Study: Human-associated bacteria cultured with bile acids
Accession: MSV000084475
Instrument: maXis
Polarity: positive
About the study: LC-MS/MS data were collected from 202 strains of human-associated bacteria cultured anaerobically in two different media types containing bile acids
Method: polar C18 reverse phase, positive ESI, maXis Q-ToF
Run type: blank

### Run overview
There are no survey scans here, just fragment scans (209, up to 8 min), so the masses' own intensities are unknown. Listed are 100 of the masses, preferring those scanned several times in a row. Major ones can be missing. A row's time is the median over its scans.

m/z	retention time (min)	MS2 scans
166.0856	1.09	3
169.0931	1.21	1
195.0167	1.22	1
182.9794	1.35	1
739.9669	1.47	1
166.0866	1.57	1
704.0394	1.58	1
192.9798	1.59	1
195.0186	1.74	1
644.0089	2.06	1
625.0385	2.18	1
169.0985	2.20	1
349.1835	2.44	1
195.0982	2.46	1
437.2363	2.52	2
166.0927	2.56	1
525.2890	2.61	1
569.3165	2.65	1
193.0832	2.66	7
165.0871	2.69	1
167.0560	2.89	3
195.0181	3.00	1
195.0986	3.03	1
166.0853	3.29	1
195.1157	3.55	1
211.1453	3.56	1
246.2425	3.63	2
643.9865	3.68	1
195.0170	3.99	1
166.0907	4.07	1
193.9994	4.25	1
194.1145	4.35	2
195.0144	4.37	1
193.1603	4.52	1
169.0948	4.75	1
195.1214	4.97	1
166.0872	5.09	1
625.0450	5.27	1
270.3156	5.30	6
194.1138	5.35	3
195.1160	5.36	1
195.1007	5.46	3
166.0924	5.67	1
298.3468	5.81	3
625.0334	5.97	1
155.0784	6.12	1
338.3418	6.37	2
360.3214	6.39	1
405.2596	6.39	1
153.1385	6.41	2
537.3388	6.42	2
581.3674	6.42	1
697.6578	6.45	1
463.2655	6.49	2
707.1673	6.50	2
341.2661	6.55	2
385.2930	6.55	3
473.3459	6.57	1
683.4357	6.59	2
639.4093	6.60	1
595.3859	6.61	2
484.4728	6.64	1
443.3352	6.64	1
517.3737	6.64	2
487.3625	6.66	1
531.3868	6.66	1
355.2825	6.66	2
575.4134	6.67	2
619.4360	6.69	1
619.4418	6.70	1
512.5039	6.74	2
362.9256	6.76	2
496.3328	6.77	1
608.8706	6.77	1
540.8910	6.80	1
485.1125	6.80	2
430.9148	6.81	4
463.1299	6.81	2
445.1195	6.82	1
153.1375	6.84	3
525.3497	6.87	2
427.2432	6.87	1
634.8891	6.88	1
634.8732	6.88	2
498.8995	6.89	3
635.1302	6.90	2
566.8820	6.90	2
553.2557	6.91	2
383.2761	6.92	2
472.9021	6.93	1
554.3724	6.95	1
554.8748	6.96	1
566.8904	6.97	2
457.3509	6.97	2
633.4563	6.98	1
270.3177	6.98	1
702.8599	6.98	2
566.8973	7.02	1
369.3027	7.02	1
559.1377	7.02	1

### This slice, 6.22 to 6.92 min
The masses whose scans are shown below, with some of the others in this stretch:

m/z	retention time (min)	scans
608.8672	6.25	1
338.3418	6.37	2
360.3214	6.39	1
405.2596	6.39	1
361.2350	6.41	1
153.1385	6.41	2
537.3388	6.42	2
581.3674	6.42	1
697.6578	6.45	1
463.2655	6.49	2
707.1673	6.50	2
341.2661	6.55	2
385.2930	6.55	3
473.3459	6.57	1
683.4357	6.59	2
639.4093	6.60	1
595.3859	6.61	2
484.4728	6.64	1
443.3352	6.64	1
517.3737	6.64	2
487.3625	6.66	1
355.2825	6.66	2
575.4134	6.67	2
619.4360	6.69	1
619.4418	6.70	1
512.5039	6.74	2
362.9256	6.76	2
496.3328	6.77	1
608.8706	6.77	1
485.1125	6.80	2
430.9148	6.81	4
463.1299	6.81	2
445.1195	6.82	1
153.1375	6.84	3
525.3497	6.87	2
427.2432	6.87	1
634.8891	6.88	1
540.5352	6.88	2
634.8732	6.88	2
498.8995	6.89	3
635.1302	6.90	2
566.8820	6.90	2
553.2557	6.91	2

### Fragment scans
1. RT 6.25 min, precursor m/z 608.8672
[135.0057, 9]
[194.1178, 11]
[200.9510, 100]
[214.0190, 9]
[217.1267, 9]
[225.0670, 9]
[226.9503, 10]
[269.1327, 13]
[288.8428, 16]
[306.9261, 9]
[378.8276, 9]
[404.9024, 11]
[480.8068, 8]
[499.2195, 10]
Likely inorganic or metal-containing ion. (p = 0.65)

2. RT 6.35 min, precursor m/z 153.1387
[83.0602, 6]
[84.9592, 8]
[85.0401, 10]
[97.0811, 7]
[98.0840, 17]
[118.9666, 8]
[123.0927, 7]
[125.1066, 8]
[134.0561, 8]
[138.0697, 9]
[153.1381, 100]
Ion formula C9H17N2+; adduct and structure open.

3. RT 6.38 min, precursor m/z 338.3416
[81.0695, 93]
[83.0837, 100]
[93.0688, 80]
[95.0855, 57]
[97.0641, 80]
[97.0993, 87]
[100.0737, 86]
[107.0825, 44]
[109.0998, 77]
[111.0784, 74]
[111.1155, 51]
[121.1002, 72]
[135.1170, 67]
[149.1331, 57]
Ion formula C22H44NO+; adduct and structure open.

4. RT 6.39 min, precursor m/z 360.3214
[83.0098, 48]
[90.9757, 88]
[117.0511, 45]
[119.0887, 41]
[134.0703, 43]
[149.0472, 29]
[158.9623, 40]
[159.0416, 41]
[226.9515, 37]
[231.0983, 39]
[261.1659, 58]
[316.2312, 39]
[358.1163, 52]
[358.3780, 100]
Tentative composition C22H43NNaO+. This ion alone may not settle the call. Much of the strong signal is not assigned to this ion.

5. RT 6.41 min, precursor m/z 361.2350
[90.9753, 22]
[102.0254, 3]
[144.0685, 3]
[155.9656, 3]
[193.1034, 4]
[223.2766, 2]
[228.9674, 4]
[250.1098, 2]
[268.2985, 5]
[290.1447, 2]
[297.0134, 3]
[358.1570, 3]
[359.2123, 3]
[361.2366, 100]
Tentative composition C20H34NaO4+. This scan alone may not settle the call.

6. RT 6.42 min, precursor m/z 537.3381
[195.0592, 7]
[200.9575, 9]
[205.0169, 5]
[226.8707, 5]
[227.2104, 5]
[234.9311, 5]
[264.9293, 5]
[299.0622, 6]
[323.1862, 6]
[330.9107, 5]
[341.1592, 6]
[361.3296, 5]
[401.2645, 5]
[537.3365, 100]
Tentative composition C28H50NaO8+. This scan alone may not settle the call.

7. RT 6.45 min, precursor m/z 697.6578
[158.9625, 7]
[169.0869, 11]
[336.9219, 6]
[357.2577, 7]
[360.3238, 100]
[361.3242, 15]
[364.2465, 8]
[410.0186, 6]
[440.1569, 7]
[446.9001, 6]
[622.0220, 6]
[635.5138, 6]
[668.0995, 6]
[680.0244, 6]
Ion formula C44H86N2NaO2+; adduct and structure open. This scan alone may not settle the call. (p = 0.96).
Peaks:
  360.3238: C22H43NNaO+

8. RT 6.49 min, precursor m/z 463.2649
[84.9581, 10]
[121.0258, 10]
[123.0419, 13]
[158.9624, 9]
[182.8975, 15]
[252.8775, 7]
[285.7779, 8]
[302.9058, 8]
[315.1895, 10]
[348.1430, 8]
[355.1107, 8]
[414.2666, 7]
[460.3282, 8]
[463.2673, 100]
Tentative composition C24H40NaO7+. This scan alone may not settle the call.

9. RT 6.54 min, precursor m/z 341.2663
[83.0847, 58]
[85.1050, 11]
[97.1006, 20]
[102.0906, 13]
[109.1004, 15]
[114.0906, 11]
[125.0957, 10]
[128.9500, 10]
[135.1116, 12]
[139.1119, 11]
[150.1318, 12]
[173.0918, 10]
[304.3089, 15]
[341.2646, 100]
Small ions: 139.1119 C9H15O+, 109.1004 C8H13+, 97.1006 C7H13+, 83.0847 C6H11+. No formula scored well. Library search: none.

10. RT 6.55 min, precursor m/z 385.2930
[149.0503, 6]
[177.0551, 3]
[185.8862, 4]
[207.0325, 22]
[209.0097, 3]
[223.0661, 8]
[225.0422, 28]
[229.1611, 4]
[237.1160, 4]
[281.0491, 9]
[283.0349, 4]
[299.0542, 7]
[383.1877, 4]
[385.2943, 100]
Likely siloxane background ion. This scan alone may not settle the call. (p = 0.93)

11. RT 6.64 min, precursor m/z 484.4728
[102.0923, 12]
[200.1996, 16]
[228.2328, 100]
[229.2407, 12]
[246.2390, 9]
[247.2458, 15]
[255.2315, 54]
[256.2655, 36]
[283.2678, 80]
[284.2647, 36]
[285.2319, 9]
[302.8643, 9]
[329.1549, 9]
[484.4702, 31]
Ion formula C30H62NO3+; adduct and structure open.

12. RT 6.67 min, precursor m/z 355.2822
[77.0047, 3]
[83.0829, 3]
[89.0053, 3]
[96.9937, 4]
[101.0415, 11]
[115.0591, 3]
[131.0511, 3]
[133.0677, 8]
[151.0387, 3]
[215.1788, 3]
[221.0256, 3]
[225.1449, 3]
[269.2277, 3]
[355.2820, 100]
Tentative composition C21H39O4+. This scan alone may not settle the call.

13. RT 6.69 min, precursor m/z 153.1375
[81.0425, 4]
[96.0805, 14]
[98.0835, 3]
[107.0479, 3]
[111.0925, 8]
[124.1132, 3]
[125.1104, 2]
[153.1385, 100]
Ion formula C9H17N2+; adduct and structure open. (p = 1.00). Class: Azepanes.
Peaks:
  96.0805: C6H10N+ loss of C3H7N
  111.0925: C6H11N2+ loss of C3H6
  153.1385: C9H17N2+ precursor

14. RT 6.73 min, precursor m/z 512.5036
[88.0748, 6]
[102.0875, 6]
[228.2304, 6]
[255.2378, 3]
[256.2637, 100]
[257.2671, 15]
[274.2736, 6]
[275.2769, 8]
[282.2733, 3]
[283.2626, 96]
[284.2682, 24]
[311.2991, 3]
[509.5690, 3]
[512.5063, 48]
Ion formula C32H66NO3+; adduct and structure open. This scan alone may not settle the call. (p = 0.94).
Peaks:
  88.0748: C4H10NO+
  256.2637: C16H34NO+
  274.2736: C16H36NO2+
  283.2626: C18H35O2+
  512.5063: C32H66NO3+ precursor

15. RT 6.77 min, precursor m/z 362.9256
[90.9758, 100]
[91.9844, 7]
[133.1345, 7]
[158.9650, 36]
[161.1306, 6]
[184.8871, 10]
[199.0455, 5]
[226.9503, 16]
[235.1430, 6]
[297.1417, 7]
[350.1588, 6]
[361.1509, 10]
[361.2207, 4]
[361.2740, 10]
Likely salt cluster ion. (p = 0.80)

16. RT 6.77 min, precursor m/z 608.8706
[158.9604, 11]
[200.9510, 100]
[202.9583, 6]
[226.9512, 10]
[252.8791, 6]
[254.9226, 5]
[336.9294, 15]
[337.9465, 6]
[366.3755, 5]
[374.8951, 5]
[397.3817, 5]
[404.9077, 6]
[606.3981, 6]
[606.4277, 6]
Likely inorganic or metal-containing ion. (p = 0.65)

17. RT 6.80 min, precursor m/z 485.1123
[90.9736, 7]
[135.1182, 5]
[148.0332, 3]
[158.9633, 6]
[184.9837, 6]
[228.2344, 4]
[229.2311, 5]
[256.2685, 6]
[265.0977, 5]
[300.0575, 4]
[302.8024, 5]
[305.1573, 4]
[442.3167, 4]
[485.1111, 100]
Tentative composition C23H21F3N2NaO3S+. This ion alone may not settle the call. (p = 0.79).
Peaks:
  135.1182: C7H16FO+
  485.1111: C23H21F3N2NaO3S+ precursor

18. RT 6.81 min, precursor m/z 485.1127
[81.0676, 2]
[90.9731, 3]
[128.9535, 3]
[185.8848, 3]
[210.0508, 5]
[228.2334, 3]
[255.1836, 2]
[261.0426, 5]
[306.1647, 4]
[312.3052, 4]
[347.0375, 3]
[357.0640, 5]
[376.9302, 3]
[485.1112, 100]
Ion formula C23H21F3N2NaO3S+; adduct and structure open. This ion alone may not settle the call. (p = 0.94).
Peaks:
  306.1647: C21H21FN+
  485.1112: C23H21F3N2NaO3S+ precursor

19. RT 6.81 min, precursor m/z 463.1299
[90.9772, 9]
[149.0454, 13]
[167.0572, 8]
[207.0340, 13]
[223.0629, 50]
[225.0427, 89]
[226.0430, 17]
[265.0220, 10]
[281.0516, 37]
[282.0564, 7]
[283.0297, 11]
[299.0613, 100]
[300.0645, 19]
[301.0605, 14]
No formula scored well. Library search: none.

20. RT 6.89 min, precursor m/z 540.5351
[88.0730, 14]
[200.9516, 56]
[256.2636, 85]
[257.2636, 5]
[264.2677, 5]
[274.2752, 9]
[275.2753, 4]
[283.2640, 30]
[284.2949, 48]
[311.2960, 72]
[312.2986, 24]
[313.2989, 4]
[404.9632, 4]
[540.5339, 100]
Ion formula C34H70NO3+; adduct and structure open. (p = 0.99).
Peaks:
  256.2636: C16H34NO+
  264.2677: C18H34N+
  274.2752: C16H36NO2+
  283.2640: C18H35O2+
  284.2949: C18H38NO+
  311.2960: C20H39O2+
  540.5339: C34H70NO3+ precursor

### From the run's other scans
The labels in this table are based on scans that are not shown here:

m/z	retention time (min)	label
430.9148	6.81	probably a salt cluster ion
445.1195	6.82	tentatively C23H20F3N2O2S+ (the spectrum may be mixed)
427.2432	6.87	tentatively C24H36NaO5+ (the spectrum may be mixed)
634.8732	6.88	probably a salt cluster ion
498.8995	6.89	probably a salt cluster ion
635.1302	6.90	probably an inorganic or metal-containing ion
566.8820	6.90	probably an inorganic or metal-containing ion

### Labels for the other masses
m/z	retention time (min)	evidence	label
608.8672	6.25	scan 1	probably an inorganic or metal-containing ion
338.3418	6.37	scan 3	probably C22H44NO+
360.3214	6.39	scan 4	tentatively C22H43NNaO+ (the spectrum may be mixed)
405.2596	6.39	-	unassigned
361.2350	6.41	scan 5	tentatively C20H34NaO4+
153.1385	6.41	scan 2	probably C9H17N2+
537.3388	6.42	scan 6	tentatively C28H50NaO8+
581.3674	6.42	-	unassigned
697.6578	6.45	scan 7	probably C44H86N2NaO2+
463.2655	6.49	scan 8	tentatively C24H40NaO7+
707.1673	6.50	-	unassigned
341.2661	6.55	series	likely an ethoxylated polymer, one of a series with steps of C2H4O
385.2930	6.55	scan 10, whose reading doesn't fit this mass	likely an ethoxylated polymer, one of a series with steps of C2H4O
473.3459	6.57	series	likely an ethoxylated polymer, one of a series with steps of C2H4O
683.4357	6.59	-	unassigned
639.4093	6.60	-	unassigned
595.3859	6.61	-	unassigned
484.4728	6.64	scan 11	probably C30H62NO3+
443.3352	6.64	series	likely an ethoxylated polymer, one of a series with steps of C2H4O
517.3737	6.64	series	likely an ethoxylated polymer, one of a series with steps of C2H4O
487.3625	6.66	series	likely an ethoxylated polymer, one of a series with steps of C2H4O
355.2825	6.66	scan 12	tentatively C21H39O4+
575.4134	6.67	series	likely an ethoxylated polymer, one of a series with steps of C2H4O
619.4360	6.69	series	likely an ethoxylated polymer, one of a series with steps of C2H4O
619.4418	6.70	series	likely an ethoxylated polymer, one of a series with steps of C2H4O
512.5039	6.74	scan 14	probably C32H66NO3+
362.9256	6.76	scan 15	probably a salt cluster ion
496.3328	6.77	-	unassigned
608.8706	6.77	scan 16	probably an inorganic or metal-containing ion
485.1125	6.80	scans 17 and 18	tentatively C23H21F3N2NaO3S+
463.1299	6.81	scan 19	unassigned
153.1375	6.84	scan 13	C9H17N2+
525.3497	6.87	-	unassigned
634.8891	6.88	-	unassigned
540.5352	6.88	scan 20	C34H70NO3+
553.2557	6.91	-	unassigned